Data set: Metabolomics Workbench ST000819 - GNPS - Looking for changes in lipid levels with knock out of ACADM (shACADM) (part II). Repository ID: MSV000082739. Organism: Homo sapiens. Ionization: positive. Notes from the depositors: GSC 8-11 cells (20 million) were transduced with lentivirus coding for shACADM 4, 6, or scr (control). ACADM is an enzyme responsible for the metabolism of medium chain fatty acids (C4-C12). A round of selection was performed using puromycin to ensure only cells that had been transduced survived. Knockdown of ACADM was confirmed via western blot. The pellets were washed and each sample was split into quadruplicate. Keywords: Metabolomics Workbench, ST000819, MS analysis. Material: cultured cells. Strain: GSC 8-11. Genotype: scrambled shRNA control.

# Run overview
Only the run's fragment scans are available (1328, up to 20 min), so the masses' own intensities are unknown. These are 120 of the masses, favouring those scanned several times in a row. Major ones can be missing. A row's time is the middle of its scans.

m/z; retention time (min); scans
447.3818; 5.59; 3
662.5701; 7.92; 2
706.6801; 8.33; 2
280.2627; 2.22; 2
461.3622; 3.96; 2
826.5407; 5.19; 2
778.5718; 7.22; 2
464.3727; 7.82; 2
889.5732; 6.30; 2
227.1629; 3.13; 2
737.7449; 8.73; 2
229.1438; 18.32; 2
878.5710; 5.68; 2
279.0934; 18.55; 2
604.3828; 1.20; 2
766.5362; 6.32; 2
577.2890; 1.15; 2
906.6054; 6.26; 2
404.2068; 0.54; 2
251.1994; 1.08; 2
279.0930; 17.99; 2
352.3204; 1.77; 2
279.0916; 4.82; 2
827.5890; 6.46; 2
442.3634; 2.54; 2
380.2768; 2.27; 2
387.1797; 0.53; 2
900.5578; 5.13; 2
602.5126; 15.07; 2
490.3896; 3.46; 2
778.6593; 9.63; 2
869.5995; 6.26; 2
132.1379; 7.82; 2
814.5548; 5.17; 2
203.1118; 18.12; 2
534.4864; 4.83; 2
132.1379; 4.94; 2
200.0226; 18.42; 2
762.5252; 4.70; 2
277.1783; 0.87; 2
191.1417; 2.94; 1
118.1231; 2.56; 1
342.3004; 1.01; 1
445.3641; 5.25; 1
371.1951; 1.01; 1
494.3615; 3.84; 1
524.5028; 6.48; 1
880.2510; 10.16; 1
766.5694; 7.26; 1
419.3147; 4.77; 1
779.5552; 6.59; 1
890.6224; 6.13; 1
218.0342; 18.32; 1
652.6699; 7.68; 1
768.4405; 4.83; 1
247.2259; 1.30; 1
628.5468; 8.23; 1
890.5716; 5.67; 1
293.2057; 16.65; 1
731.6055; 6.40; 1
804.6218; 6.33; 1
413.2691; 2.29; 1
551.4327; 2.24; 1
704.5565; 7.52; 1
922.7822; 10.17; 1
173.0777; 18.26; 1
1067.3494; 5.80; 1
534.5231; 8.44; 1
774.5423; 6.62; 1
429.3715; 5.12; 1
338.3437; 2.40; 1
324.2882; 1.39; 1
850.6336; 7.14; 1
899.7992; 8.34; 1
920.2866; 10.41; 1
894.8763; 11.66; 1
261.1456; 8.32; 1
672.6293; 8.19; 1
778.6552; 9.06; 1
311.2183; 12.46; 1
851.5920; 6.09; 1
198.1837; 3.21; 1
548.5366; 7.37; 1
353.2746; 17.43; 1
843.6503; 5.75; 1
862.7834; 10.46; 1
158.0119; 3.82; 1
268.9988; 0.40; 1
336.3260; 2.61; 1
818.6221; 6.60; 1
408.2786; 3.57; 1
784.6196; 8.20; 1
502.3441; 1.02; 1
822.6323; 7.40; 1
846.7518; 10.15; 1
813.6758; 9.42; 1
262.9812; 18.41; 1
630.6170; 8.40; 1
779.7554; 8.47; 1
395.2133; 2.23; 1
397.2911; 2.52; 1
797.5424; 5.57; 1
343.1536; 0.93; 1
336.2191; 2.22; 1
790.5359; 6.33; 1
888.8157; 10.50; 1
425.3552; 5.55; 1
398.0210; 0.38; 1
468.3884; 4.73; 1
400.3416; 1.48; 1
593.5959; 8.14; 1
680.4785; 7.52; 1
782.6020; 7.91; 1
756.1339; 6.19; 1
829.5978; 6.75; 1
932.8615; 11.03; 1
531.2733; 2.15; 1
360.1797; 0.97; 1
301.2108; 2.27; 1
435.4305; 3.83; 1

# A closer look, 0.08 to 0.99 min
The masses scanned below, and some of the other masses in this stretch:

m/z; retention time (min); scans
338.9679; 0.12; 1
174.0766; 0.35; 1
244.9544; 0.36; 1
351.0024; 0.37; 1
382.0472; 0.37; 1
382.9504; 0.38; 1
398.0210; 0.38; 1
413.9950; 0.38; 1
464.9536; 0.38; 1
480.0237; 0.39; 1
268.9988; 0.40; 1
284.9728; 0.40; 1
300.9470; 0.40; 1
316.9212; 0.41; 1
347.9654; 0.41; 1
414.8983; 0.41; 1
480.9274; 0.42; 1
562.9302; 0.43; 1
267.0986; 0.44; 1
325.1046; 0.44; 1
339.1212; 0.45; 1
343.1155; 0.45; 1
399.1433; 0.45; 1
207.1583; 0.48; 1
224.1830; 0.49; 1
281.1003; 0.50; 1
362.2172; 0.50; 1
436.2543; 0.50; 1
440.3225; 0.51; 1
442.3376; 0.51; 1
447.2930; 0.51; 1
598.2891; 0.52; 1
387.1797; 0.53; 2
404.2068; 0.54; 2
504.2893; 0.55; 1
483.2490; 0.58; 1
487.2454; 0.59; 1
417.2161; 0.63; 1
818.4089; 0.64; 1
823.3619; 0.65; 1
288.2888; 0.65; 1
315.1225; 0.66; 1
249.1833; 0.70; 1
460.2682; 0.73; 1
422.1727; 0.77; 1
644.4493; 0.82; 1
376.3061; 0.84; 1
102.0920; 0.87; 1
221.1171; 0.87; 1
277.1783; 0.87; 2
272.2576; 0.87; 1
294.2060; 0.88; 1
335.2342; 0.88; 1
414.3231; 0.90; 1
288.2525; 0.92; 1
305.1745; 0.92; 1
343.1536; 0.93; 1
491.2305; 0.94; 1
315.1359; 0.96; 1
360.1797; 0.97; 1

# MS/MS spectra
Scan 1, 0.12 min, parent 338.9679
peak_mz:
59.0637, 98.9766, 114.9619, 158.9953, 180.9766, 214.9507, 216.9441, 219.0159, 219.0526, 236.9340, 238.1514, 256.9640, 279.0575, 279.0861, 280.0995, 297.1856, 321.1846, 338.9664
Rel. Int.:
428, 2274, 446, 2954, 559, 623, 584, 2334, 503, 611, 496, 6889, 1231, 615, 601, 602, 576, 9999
Reads as inorganic or metal-containing ion.

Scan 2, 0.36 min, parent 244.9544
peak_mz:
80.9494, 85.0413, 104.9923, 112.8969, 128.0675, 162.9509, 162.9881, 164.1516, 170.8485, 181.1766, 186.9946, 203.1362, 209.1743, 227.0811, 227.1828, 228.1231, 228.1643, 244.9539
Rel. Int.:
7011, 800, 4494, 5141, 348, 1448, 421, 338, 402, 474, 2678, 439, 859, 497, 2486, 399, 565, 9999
Reads as inorganic or metal-containing ion.

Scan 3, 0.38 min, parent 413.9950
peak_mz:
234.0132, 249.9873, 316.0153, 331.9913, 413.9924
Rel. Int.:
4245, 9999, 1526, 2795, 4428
Candidate ion formulas, none certain: C17H12BrF3NO3+, score 0.17.

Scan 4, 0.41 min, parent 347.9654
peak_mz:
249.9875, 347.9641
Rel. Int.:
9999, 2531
Candidate ion formulas, none certain: C14H7ClN3O2S2+, score 0.29. Mass differences fit H3PO4 to 249.9875.

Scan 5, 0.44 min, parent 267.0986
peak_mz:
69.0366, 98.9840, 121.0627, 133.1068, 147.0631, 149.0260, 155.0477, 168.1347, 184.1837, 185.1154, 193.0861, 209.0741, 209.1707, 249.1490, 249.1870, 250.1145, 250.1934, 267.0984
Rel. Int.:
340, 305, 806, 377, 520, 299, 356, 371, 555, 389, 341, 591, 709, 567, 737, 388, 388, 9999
Unassigned.

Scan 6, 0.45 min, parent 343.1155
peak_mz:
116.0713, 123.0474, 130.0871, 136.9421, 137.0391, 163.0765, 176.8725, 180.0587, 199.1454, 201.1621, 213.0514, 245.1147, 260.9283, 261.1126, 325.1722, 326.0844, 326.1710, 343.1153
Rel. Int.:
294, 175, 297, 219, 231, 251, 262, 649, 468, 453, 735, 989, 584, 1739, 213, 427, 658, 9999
Low-mass fragments fit 130.0871 C6H12NO2+, 116.0713 C5H10NO2+.

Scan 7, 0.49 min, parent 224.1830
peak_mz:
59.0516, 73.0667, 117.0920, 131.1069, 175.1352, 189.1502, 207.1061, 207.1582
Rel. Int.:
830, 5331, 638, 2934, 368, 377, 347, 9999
Likely formula C10H22O4 ([M+NH4]+, ion C10H26NO4+). Class: Organooxygen compounds.
Peak formulas, by exact mass: 207.1582 = C10H23O4+; 131.1069 = C7H15O2+; 117.0920 = C6H13O2+
Ranked candidates for C10H22O4 [M+NH4]+: 3-[3-(3-methoxypropoxy)propoxy]propan-1-ol, COCCCOCCCOCCCO (0.14); COCC(C)OCC(C)OCC(C)O (0.10); something else (0.76)

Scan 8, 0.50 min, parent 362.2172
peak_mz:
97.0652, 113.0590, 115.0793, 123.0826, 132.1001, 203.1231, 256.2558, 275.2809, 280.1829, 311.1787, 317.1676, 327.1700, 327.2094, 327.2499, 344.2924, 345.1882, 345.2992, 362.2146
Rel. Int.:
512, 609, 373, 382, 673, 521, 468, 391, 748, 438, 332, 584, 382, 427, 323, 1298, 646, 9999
Ion formula probably C17H32NO7+. This spectrum alone may not be enough to confirm it.

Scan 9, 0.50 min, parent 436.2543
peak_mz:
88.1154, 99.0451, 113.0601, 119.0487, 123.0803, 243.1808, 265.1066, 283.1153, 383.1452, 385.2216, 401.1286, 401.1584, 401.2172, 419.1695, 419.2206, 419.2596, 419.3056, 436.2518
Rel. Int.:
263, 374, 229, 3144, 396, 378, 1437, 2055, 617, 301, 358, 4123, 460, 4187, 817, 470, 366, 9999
Mass differences fit H2O + NH3 to 401.2172. Low-mass fragments fit 99.0451 C5H7O2+.

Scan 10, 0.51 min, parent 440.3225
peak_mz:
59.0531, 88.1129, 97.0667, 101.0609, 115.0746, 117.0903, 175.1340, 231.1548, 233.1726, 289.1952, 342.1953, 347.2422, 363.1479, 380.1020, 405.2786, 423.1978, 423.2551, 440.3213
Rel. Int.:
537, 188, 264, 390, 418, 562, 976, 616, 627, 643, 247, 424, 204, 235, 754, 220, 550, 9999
Low-mass fragments fit 101.0609 C5H9O2+, 88.1129 C5H14N+.

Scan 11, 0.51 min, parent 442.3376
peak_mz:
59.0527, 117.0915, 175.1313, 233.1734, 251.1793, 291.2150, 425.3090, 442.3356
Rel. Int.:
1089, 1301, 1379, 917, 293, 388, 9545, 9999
Likely PPG (7), CC(O)COC(C)COC(C)COC(C)COC(C)COC(C)COC(C)CO or a close isomer (C21H44O8, [M+NH4]+). Class: Organooxygen compounds.
Peak formulas, by exact mass: 442.3356 = C21H48NO8+ precursor; 425.3090 = C21H45O8+; 233.1734 = C12H25O4+; 175.1313 = C9H19O3+; 117.0915 = C6H13O2+
Ranked candidates for C21H44O8 [M+NH4]+: PPG (7), CC(O)COC(C)COC(C)COC(C)COC(C)COC(C)COC(C)CO (0.41); CC(O)COCC(C)OCC(C)OCC(C)OCC(C)OCC(C)OCC(C)O (0.07); OCCCOCCCOCCCOCCCOCCCOCCCOCCCO (0.06); something else (0.46)

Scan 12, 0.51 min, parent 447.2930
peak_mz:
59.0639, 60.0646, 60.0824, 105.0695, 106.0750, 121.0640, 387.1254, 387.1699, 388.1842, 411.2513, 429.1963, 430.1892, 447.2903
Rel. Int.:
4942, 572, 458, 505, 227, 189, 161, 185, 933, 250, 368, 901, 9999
Elutes with scan 11, and together they fit one molecule, C21H44O8, as [M+NH4]+ there and [M+Na]+ here. That would make the ion C21H44NaO8+.

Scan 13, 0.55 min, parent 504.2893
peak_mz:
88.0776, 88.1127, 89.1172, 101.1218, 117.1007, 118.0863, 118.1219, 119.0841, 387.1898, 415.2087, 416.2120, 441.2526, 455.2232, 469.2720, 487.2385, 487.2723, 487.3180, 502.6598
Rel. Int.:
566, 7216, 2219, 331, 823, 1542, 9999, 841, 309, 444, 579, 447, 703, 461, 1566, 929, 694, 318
Low-mass fragments fit 118.1219 C6H16NO+, 118.0863 C5H12NO2+, 88.1127 C5H14N+.

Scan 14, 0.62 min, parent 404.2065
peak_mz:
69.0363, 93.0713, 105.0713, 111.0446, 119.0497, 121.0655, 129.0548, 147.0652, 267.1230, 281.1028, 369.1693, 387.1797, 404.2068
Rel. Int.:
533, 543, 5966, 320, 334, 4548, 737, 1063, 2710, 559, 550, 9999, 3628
Likely formula C22H26O6 ([M+NH4]+, ion C22H30NO6+).
Peak formulas, by exact mass: 404.2068 = C22H30NO6+ precursor; 387.1797 = C22H27O6+; 369.1693 = C22H25O5+; 281.1028 = C14H17O6+; 267.1230 = C14H19O5+; 147.0652 = C6H11O4+; 129.0548 = C6H9O3+; 121.0655 = C8H9O+
Ranked candidates for C22H26O6 [M+NH4]+: Cc1ccc(C2OC3COC(c4ccc(C)cc4)OC3C(C(O)CO)O2)cc1 (0.47); Cc1cccc(C2OC3COC(c4cccc(C)c4)OC3C(C(O)CO)O2)c1 (0.06); Cc1ccccc1C1OC2COC(c3ccccc3C)OC2C(C(O)CO)O1 (0.05); Cc1ccc(C2OCC(C3OC(c4ccc(C)cc4)OC3C(O)CO)O2)cc1 (0.04); something else (0.38)

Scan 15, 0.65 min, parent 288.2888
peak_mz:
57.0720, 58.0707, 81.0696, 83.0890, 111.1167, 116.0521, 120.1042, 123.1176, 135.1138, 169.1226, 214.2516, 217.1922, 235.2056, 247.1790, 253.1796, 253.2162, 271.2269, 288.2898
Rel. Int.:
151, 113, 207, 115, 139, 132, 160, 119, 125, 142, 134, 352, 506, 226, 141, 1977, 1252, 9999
Low-mass fragments fit 81.0696 C6H9+.

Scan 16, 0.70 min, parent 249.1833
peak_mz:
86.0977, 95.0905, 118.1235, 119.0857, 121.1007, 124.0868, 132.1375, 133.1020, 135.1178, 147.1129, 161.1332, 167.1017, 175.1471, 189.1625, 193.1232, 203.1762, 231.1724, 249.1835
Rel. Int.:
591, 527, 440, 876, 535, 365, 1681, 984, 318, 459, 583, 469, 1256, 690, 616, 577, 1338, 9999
Mass differences fit H2O to 231.1724, C2H4O2 to 189.1625. Low-mass fragments fit 119.0857 C9H11+, 118.1235 C6H16NO+, 86.0977 C5H12N+. Possible markers: 86.0977 (leucine or isoleucine immonium).

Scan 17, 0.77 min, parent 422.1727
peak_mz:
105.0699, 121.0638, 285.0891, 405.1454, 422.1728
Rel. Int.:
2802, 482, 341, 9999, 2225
Candidate ion formulas, none certain: C20H28N3O5S+, score 0.43; C28H24NO3+, score 0.21. Mass differences fit NH3 to 405.1454. Low-mass fragments fit 105.0699 C8H9+.

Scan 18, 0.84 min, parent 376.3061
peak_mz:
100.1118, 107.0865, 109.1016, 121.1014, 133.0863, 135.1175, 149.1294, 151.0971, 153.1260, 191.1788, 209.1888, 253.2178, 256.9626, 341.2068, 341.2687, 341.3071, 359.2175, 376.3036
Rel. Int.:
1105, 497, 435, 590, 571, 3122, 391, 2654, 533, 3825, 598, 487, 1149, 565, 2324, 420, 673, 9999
Ion formula probably C20H42NO5+.
Peak formulas, by exact mass: 376.3036 = C20H42NO5+ precursor; 341.2687 = C20H37O4+; 191.1788 = C14H23+; 153.1260 = C10H17O+; 151.0971 = C6H15O4+; 135.1175 = C10H15+; 121.1014 = C9H13+; 109.1016 = C8H13+; 107.0865 = C8H11+

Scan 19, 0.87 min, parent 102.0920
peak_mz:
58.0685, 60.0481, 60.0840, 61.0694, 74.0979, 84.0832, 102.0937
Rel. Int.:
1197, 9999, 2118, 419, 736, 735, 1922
Ion formula probably C5H12NO+.

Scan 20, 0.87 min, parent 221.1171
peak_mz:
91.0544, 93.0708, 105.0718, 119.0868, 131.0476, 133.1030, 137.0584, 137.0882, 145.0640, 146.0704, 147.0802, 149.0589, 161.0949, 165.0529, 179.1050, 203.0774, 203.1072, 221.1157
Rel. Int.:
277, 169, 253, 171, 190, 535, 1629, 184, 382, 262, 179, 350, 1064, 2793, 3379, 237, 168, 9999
Ion formula probably C13H17O3+. Possibly formed in the source.

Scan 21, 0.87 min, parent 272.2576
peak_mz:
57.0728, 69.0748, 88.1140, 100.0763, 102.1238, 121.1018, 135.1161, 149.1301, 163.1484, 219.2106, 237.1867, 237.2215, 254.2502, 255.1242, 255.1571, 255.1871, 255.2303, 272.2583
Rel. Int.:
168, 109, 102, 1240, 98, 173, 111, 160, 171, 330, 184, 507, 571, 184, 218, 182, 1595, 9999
Likely formula C16H33NO2 ([M+H]+, ion C16H34NO2+).
Peak formulas, by exact mass: 272.2583 = C16H34NO2+ precursor; 255.2303 = C16H31O2+; 237.2215 = C16H29O+; 219.2106 = C16H27+; 135.1161 = C10H15+; 121.1018 = C9H13+; 100.0763 = C5H10NO+

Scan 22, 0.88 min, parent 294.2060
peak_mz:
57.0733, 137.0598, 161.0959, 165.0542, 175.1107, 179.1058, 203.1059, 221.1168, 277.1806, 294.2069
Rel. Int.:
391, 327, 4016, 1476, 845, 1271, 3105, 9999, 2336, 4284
Composition C17H28NO3+; not identified further.
Peak formulas, by exact mass: 294.2069 = C17H28NO3+ precursor; 277.1806 = C17H25O3+; 221.1168 = C13H17O3+; 179.1058 = C11H15O2+; 175.1107 = C12H15O+; 165.0542 = C9H9O3+; 161.0959 = C11H13O+

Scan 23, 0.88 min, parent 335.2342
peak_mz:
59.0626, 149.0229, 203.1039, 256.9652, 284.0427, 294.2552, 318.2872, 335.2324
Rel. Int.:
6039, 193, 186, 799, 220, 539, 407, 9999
Ion formula probably C19H31N2O3+. This ion alone may not settle the call.

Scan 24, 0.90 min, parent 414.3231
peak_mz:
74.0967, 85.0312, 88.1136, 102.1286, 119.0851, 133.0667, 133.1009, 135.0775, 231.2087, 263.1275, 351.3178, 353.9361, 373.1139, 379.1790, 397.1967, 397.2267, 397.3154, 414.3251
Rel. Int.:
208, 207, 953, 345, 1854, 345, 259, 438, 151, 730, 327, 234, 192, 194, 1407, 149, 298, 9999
Low-mass fragments fit 133.1009 C10H13+, 119.0851 C9H11+, 102.1286 C6H16N+, 74.0967 C4H12N+.

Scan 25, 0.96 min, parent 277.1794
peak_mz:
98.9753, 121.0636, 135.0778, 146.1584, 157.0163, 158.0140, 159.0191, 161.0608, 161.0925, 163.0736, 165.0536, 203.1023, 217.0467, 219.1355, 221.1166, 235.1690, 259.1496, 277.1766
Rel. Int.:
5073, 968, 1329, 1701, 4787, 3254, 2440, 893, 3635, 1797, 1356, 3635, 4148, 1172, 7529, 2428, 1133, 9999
Mass differences fit C2H2O to 235.1690, C4H8 to 221.1166.

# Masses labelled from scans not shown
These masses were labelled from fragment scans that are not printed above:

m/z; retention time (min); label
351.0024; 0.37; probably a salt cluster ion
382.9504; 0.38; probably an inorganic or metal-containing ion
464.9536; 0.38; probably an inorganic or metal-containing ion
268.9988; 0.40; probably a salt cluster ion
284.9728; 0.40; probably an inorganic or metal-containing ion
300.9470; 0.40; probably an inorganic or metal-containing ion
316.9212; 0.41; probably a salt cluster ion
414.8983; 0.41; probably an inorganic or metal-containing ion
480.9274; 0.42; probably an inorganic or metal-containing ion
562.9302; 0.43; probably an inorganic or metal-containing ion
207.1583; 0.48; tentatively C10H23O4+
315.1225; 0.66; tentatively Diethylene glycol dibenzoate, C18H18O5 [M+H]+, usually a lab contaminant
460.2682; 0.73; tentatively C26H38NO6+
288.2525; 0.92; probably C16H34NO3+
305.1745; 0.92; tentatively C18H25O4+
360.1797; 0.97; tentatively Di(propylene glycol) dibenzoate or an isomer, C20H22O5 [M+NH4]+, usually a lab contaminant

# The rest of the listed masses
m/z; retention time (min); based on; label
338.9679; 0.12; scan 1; probably an inorganic or metal-containing ion
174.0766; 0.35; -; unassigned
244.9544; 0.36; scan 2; probably an inorganic or metal-containing ion
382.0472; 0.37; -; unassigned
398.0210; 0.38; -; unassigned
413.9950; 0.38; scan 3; unassigned
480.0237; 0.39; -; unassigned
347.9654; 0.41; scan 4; unassigned
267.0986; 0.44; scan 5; unassigned
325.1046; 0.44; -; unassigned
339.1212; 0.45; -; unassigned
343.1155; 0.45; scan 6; unassigned
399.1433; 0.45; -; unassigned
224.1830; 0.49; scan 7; probably C10H22O4 [M+NH4]+
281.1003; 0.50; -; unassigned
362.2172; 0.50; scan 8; tentatively C17H32NO7+
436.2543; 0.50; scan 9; unassigned
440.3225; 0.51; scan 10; unassigned
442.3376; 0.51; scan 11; likely PPG (7) or an isomer, C21H44O8 [M+NH4]+, usually a lab contaminant
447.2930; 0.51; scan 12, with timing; probably [M+Na]+ of the molecule that gives 442.3376 (likely PPG (7) or an isomer), usually a lab contaminant
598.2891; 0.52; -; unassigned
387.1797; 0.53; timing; probably [M+H]+ of the molecule that gives 404.2068 (C22H26O6)
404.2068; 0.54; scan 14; probably C22H26O6 [M+NH4]+
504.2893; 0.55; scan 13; unassigned
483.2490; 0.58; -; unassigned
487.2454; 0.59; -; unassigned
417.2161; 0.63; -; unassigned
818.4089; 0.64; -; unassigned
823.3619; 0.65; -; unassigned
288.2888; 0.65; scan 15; unassigned
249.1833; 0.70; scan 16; unassigned
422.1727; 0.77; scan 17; unassigned
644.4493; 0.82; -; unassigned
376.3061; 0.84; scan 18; tentatively C20H42NO5+
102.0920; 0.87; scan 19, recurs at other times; tentatively C5H12NO+ (perhaps background, or a peak's tail)
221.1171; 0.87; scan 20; tentatively C13H17O3+
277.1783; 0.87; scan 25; unassigned
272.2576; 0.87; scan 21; probably C16H33NO2 [M+H]+
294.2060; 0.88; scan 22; C17H28NO3+
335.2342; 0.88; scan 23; tentatively C19H31N2O3+
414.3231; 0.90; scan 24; unassigned
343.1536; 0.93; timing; probably [M+H]+ of the molecule that gives 360.1797 (tentatively Di(propylene glycol) dibenzoate or an isomer), usually a lab contaminant
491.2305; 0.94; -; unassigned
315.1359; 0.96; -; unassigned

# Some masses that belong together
- At 0.51 min, 2 masses probably come from one molecule, likely PPG (7) or an isomer (C21H44O8), usually a lab contaminant: 442.3376 [M+NH4]+ and 447.2930 [M+Na]+.
- At 0.54 min, 2 masses probably come from one molecule, C22H26O6: 404.2068 [M+NH4]+ and 387.1797 [M+H]+.
- At 0.97 min, 2 masses probably come from one molecule, tentatively Di(propylene glycol) dibenzoate or an isomer (C20H22O5), usually a lab contaminant: 360.1797 [M+NH4]+ and 343.1536 [M+H]+.